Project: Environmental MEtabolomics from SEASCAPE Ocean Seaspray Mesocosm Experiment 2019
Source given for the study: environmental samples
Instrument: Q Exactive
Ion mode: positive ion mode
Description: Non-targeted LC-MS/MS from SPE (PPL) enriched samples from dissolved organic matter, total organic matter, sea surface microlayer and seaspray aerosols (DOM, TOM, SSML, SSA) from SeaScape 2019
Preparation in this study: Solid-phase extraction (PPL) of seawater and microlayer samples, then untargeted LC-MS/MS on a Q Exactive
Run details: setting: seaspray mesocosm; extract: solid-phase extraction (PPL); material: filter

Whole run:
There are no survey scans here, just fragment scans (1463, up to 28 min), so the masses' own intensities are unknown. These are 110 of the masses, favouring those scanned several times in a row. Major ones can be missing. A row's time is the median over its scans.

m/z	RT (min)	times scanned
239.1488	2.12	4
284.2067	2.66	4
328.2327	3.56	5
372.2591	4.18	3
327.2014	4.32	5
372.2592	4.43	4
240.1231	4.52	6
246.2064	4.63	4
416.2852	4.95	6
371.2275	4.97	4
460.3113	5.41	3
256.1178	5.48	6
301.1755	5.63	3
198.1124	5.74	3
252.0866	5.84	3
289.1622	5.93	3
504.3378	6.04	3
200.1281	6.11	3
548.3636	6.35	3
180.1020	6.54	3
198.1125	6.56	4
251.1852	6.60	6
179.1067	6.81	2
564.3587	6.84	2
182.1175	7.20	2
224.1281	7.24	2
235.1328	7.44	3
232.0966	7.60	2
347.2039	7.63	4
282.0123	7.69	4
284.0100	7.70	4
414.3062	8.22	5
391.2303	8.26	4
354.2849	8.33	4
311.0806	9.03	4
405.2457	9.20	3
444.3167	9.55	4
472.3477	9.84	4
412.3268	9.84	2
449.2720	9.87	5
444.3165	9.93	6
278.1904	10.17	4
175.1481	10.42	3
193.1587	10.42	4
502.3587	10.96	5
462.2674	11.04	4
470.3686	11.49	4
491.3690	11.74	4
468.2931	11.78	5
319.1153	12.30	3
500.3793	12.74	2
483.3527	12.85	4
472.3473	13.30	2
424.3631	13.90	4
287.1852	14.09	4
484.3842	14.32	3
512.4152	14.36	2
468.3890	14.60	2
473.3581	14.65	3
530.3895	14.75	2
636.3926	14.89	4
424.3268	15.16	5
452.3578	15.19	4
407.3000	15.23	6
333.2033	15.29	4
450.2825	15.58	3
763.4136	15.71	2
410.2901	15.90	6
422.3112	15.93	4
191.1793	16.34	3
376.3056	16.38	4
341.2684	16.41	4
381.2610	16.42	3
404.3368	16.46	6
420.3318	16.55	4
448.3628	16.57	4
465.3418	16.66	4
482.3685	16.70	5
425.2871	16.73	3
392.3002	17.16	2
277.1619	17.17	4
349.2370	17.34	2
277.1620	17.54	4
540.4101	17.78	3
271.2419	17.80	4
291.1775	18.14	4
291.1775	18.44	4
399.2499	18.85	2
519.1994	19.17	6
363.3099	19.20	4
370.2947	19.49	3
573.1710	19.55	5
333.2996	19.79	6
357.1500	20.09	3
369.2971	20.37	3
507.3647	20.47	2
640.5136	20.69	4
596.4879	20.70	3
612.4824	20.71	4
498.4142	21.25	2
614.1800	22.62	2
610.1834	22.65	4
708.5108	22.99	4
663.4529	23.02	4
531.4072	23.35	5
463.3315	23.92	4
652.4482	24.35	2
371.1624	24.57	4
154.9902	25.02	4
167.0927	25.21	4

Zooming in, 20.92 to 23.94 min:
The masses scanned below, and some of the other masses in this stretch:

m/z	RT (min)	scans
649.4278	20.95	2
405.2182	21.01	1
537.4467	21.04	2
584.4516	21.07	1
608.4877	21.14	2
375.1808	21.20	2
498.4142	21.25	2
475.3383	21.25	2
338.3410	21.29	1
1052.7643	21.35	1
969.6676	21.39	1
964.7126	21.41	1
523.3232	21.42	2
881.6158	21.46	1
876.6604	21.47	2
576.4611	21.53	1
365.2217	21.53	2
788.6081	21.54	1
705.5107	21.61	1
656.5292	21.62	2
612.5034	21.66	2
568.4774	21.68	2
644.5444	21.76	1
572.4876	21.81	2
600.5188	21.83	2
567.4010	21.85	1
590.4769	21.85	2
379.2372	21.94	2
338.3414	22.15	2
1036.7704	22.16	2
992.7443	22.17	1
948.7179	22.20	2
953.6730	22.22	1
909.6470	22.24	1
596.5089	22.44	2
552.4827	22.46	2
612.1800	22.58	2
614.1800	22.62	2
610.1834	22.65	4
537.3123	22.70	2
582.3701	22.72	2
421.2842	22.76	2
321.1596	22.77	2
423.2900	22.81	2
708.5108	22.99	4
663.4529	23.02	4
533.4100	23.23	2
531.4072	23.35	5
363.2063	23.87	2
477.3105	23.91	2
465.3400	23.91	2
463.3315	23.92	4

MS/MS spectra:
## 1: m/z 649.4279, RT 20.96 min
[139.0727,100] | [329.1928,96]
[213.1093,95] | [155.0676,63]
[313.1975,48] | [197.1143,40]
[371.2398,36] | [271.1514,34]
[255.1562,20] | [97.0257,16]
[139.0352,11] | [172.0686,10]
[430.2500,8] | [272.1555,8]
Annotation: Ion formula probably C35H62NaO9+. (p = 0.53).
Fragment ions: m/z 97.0257 C3H6NaO2+; m/z 139.0727 C6H12NaO2+; m/z 155.0676 C6H12NaO3+; m/z 197.1143 C9H18NaO3+; m/z 213.1093 C9H18NaO4+; m/z 255.1562 C12H24NaO4+; m/z 271.1514 C12H24NaO5+; m/z 313.1975 C15H30NaO5+; m/z 329.1928 C15H30NaO6+; m/z 371.2398 C18H36NaO6+

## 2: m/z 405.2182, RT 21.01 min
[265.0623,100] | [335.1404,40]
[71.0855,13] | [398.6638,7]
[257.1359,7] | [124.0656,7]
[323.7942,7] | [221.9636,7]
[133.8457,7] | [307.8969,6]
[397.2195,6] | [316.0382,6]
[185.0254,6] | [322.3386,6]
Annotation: C23H34O4P+; most likely C23H33O4P as [M+H]+. No structure assigned. (p = 0.81). Likely class: Organic phosphoric acids and derivatives. A better scan would help confirm this.
Fragment ions: m/z 71.0855 C5H11+; m/z 265.0623 C13H14O4P+; m/z 335.1404 C18H24O4P+
Possible structures for C23H33O4P [M+H]+ (probability): 12% CCC(C)(C)c1ccc(OP(=O)(OC)Oc2ccc(C(C)(C)CC)cc2)cc1 (in silico); 88% something else

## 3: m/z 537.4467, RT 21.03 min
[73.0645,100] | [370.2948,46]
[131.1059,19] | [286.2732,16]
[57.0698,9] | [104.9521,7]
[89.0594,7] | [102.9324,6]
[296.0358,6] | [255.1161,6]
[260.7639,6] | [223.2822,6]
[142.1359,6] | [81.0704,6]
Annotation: Small ions: 89.0594 C4H9O2+, 73.0645 C4H9O+, 57.0698 C4H9+.

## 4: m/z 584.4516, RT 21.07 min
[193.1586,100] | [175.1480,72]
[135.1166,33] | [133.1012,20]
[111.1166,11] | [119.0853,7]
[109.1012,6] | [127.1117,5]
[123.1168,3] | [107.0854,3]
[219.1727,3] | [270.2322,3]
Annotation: Tentative formulas, best first: C33H62NO7+ 0.77. If C33H62NO7+: fragment formulas: 193.1586 C13H21O+, 175.1480 C13H19+, 135.1166 C10H15+, 133.1012 C10H13+, 127.1117 C8H15O+, 119.0853 C9H11+, 111.1166 C8H15+, 109.1012 C8H13+.

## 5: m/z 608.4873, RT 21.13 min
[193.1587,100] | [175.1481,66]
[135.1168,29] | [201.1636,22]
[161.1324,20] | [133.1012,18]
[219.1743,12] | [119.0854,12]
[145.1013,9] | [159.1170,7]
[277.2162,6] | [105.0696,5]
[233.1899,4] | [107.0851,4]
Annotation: Tentative formulas, best first: C36H66NO6+ 0.87. Top candidate: [M+NH4]+ of C36H62O6. If C36H66NO6+: assigned ions: 277.2162 C18H29O2+, 233.1899 C16H25O+, 219.1743 C15H23O+, 201.1636 C15H21+, 193.1587 C13H21O+, 175.1481 C13H19+, 161.1324 C12H17+, 159.1170 C12H15+, 145.1013 C11H13+, 135.1168 C10H15+, 133.1012 C10H13+, 119.0854 C9H11+, 107.0851 C8H11+, 105.0696 C8H9+.

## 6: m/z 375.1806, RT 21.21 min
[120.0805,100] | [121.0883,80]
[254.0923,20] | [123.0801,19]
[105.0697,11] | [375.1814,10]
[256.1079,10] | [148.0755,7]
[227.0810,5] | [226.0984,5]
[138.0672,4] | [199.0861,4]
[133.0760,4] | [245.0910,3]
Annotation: C22H23N4O2+; most likely C22H22N4O2 as [M+H]+. No structure assigned. (p = 0.95).
Fragment ions: m/z 105.0697 C8H9+; m/z 120.0805 C8H10N+; m/z 121.0883 C8H11N+•; m/z 123.0801 C8H11O+; m/z 148.0755 C9H10NO+; m/z 227.0810 C13H11N2O2+; m/z 254.0923 C14H12N3O2+; m/z 256.1079 C14H14N3O2+; m/z 375.1814 C22H23N4O2+ (precursor)
Possible structures for C22H22N4O2 [M+H]+ (probability): 10% 4,6-bis[(2,4-dimethylphenyl)diazenyl]benzene-1,3-diol, Cc1ccc(N=Nc2cc(N=Nc3ccc(C)cc3C)c(O)cc2O)c(C)c1; 10% Cc1ccc(NN=c2ccc(=O)c(=NNc3ccc(C)cc3C)c2=O)c(C)c1; 80% something else

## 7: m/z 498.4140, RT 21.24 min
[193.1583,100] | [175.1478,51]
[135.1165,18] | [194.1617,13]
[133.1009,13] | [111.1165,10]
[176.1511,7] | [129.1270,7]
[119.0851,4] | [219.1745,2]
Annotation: Ion formula probably C29H56NO5+. (p = 0.51).
Fragment ions: m/z 111.1165 C8H15+; m/z 119.0851 C9H11+; m/z 129.1270 C8H17O+; m/z 133.1009 C10H13+; m/z 135.1165 C10H15+; m/z 175.1478 C13H19+; m/z 193.1583 C13H21O+

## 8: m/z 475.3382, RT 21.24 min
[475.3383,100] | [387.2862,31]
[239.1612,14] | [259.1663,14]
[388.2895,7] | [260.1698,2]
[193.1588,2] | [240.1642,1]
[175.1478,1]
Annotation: C27H48NaO5+; most likely C27H48O5 as [M+Na]+. No structure assigned. (p = 0.83).
Fragment ions: m/z 193.1588 C13H21O+; m/z 239.1612 C12H24NaO3+; m/z 259.1663 C15H24NaO2+; m/z 387.2862 C23H40NaO3+; m/z 475.3383 C27H48NaO5+ (precursor)

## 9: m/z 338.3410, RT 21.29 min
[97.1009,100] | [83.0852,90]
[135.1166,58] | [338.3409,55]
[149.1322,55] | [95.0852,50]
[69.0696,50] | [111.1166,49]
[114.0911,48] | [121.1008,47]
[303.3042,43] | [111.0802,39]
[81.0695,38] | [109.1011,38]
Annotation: C22H44NO+; most likely C22H43NO as [M+H]+. No structure assigned. (p = 0.96). Likely class: Fatty Acyls.
Fragment ions: m/z 69.0696 C5H9+; m/z 81.0695 C6H9+; m/z 83.0852 C6H11+; m/z 95.0852 C7H11+; m/z 97.1009 C7H13+; m/z 109.1011 C8H13+; m/z 111.0802 C7H11O+; m/z 111.1166 C8H15+; m/z 114.0911 C6H12NO+; m/z 121.1008 C9H13+; m/z 135.1166 C10H15+; m/z 149.1322 C11H17+; m/z 303.3042 C22H39+; m/z 338.3409 C22H44NO+ (precursor)

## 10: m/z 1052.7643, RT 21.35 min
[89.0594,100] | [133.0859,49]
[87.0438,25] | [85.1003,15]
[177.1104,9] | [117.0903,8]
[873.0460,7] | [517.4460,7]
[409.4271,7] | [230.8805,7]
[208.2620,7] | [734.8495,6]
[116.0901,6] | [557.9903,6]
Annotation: [M+NH4]+ of C52H106O19; a weak lead is CCCCCCCCCCCCCCCCOCCOCCOCCOCCOCCOCCOCCOCCOCCOCCOCCOCCOCCOCCOCCOCCOCCOCCO or something close to it. (p = 0.63). Likely class: Organooxygen compounds.
Fragment ions: m/z 85.1003 C6H13+; m/z 87.0438 C4H7O2+; m/z 89.0594 C4H9O2+; m/z 117.0903 C6H13O2+; m/z 133.0859 C6H13O3+; m/z 517.4460 C30H61O6+

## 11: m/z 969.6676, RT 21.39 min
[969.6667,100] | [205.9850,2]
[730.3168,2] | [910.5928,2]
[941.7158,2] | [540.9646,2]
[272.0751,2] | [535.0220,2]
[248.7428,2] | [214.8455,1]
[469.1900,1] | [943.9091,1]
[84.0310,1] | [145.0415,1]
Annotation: Ion formula probably C48H98NaO17+. Another ion of the same compound would help confirm this.

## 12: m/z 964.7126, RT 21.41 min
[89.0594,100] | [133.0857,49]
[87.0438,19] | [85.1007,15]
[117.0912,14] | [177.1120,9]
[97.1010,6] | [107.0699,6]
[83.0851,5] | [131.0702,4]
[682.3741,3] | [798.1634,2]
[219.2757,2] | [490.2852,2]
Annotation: [M+NH4]+ of C48H98O17; a weak lead is CCCCCCCCCCCCCCCCOCCOCCOCCOCCOCCOCCOCCOCCOCCOCCOCCOCCOCCOCCOCCOCCO or something close to it. (p = 0.60). Likely class: Organooxygen compounds.
Fragment ions: m/z 83.0851 C6H11+; m/z 85.1007 C6H13+; m/z 87.0438 C4H7O2+; m/z 89.0594 C4H9O2+; m/z 97.1010 C7H13+; m/z 107.0699 C4H11O3+; m/z 117.0912 C6H13O2+; m/z 131.0702 C6H11O3+; m/z 133.0857 C6H13O3+; m/z 177.1120 C8H17O4+

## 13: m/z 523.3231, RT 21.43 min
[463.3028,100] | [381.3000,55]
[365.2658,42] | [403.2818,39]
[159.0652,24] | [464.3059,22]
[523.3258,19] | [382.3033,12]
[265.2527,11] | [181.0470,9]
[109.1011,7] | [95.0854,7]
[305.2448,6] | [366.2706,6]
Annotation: C27H48NaO8+; most likely C27H48O8 as [M+Na]+. No structure assigned. (p = 0.97).
Fragment ions: m/z 95.0854 C7H11+; m/z 109.1011 C8H13+; m/z 159.0652 C7H11O4+; m/z 181.0470 C7H10NaO4+; m/z 265.2527 C18H33O+; m/z 305.2448 C18H34NaO2+; m/z 365.2658 C20H38NaO4+; m/z 381.3000 C23H41O4+; m/z 403.2818 C23H40NaO4+; m/z 463.3028 C25H44NaO6+; m/z 523.3258 C27H48NaO8+ (precursor)

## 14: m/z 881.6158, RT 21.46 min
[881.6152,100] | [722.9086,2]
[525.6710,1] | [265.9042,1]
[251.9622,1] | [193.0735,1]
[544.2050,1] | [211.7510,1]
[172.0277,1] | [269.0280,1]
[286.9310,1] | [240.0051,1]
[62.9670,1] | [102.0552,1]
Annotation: Ion formula C44H90NaO15+; adduct and structure open. Another ion of the same compound would help confirm this.

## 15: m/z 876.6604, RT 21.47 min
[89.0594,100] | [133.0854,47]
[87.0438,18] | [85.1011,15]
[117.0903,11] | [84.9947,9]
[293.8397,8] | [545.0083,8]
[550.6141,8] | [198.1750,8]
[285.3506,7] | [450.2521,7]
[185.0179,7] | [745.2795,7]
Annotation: [M+NH4]+ of C44H90O15; a weak lead is CCCCCCCCCCCCCCCCOCCOCCOCCOCCOCCOCCOCCOCCOCCOCCOCCOCCOCCOCCO or something close to it. (p = 0.51). Likely class: Organooxygen compounds. A better scan would help confirm this.
Fragment ions: m/z 85.1011 C6H13+; m/z 87.0438 C4H7O2+; m/z 89.0594 C4H9O2+; m/z 117.0903 C6H13O2+; m/z 133.0854 C6H13O3+
Possible structures for C44H90O15 [M+NH4]+ (probability): 34% CCCCCCCCCCCCCCCCOCCOCCOCCOCCOCCOCCOCCOCCOCCOCCOCCOCCOCCOCCO; 66% something else

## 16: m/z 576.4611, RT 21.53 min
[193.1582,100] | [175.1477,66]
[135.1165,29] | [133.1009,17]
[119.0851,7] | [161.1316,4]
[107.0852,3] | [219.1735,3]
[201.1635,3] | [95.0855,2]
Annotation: Tentative formulas, best first: C35H62NO5+ 0.88. Top candidate: [M+NH4]+ of C35H58O5. If C35H62NO5+: assigned ions: 193.1582 C13H21O+, 175.1477 C13H19+, 161.1316 C12H17+, 135.1165 C10H15+, 133.1009 C10H13+, 119.0851 C9H11+.

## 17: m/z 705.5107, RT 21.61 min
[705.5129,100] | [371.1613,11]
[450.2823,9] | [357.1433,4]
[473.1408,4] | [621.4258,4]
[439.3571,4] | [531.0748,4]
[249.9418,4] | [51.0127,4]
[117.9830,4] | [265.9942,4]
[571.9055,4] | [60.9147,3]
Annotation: Ion formula C36H74NaO11+; adduct and structure open. Another ion of the same compound would help confirm this.

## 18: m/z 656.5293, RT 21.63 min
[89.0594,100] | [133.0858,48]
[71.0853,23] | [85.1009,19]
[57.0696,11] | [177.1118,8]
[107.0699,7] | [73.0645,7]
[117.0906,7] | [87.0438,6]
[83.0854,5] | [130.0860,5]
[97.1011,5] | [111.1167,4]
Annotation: Likely CCCCCCCCCCCCCCCCOCCOCCOCCOCCOCCOCCOCCOCCOCCO or a close isomer (C34H70O10, [M+NH4]+). (p = 0.71). Likely class: Organooxygen compounds.
Fragment ions: m/z 57.0696 C4H9+; m/z 71.0853 C5H11+; m/z 73.0645 C4H9O+; m/z 83.0854 C6H11+; m/z 85.1009 C6H13+; m/z 87.0438 C4H7O2+; m/z 97.1011 C7H13+; m/z 107.0699 C4H11O3+; m/z 117.0906 C6H13O2+

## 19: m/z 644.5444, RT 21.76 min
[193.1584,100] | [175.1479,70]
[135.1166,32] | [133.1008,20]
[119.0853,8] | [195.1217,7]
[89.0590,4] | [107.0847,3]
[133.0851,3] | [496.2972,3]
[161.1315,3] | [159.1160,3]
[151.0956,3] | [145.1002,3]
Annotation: Tentative formulas, best first: C37H74NO7+ 0.74. If C37H74NO7+: peaks explained: 195.1217 C8H19O5+, 193.1584 C13H21O+, 175.1479 C13H19+, 135.1166 C10H15+, 133.1008 C10H13+, 119.0853 C9H11+.

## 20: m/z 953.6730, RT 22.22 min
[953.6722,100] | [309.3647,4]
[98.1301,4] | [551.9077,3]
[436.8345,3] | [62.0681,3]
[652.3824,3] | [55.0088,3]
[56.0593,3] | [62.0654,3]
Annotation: Ion formula probably C48H98NaO16+. Another ion of the same compound would help confirm this.

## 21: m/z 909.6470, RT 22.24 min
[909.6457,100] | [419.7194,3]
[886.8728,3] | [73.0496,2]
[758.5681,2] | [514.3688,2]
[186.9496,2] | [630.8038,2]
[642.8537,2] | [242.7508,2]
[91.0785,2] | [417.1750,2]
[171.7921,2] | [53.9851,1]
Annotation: Ion formula probably C46H94NaO15+. Another ion of the same compound would help confirm this.

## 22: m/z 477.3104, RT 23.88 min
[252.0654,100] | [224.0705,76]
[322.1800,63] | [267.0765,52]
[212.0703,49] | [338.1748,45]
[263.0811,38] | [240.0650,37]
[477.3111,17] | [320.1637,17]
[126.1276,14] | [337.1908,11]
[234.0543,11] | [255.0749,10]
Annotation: Small ions: 126.1276 C8H16N+.

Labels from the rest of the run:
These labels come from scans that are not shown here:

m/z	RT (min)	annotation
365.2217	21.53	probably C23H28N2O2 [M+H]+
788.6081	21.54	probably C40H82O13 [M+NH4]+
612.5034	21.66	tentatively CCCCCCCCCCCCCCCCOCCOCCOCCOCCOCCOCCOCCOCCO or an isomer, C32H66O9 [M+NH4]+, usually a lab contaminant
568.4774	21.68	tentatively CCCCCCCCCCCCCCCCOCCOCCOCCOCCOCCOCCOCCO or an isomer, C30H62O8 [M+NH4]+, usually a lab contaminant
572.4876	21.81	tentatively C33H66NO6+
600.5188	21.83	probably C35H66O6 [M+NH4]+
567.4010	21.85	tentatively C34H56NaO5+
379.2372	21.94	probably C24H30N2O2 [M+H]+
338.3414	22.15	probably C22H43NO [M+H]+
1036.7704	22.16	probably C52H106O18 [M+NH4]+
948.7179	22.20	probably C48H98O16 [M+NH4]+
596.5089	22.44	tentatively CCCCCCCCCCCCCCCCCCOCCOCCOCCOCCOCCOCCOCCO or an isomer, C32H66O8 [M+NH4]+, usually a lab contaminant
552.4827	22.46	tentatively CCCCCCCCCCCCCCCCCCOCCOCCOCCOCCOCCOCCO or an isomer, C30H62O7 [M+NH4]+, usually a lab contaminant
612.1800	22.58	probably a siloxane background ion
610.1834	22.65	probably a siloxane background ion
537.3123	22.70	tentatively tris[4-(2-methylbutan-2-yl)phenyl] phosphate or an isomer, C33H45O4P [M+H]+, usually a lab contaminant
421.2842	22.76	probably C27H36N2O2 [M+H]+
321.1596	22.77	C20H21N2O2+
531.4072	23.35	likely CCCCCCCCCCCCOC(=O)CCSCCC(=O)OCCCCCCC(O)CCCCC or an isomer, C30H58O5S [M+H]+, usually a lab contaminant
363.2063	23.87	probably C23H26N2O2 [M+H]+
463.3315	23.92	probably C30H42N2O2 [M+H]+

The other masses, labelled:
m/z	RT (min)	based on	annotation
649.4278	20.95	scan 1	tentatively C35H62NaO9+
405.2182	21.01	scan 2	probably C23H33O4P [M+H]+
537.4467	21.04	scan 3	unlabelled
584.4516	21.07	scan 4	unlabelled
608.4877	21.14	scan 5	unlabelled
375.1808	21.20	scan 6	probably C22H22N4O2 [M+H]+
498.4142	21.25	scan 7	tentatively C29H56NO5+
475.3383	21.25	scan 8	probably C27H48O5 [M+Na]+
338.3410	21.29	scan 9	probably C22H43NO [M+H]+
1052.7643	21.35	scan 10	tentatively CCCCCCCCCCCCCCCCOCCOCCOCCOCCOCCOCCOCCOCCOCCOCCOCCOCCOCCOCCOCCOCCOCCOCCO or an isomer, C52H106O19 [M+NH4]+, usually a lab contaminant
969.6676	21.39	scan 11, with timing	probably [M+Na]+ of the molecule that gives 964.7126 (C48H98O17), usually a lab contaminant
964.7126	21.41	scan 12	tentatively CCCCCCCCCCCCCCCCOCCOCCOCCOCCOCCOCCOCCOCCOCCOCCOCCOCCOCCOCCOCCOCCO or an isomer, C48H98O17 [M+NH4]+, usually a lab contaminant
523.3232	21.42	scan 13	probably C27H48O8 [M+Na]+
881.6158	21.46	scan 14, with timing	probably [M+Na]+ of the molecule that gives 876.6604 (C44H90O15), usually a lab contaminant
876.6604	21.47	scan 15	tentatively CCCCCCCCCCCCCCCCOCCOCCOCCOCCOCCOCCOCCOCCOCCOCCOCCOCCOCCOCCO or an isomer, C44H90O15 [M+NH4]+, usually a lab contaminant
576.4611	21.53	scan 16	unlabelled
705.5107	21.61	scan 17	probably C36H74NaO11+
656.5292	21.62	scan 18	likely CCCCCCCCCCCCCCCCOCCOCCOCCOCCOCCOCCOCCOCCOCCO or an isomer, C34H70O10 [M+NH4]+, usually a lab contaminant
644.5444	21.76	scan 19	unlabelled
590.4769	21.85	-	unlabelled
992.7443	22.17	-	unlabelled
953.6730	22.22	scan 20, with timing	probably [M+Na]+ of the molecule that gives 948.7179 (C48H98O16)
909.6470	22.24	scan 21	tentatively C46H94NaO15+
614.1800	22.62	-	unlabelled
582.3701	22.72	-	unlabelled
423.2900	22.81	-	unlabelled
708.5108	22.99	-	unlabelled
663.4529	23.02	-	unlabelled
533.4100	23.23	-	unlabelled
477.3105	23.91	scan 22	unlabelled
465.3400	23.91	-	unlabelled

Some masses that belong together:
- At 21.41 min, 2 masses probably come from one molecule, tentatively CCCCCCCCCCCCCCCCOCCOCCOCCOCCOCCOCCOCCOCCOCCOCCOCCOCCOCCOCCOCCOCCO or an isomer (C48H98O17), usually a lab contaminant: 964.7126 [M+NH4]+ and 969.6676 [M+Na]+.
- At 21.47 min, 2 masses probably come from one molecule, tentatively CCCCCCCCCCCCCCCCOCCOCCOCCOCCOCCOCCOCCOCCOCCOCCOCCOCCOCCOCCO or an isomer (C44H90O15), usually a lab contaminant: 876.6604 [M+NH4]+ and 881.6158 [M+Na]+.
- At 22.20 min, 2 masses probably come from one molecule, C48H98O16: 948.7179 [M+NH4]+ and 953.6730 [M+Na]+.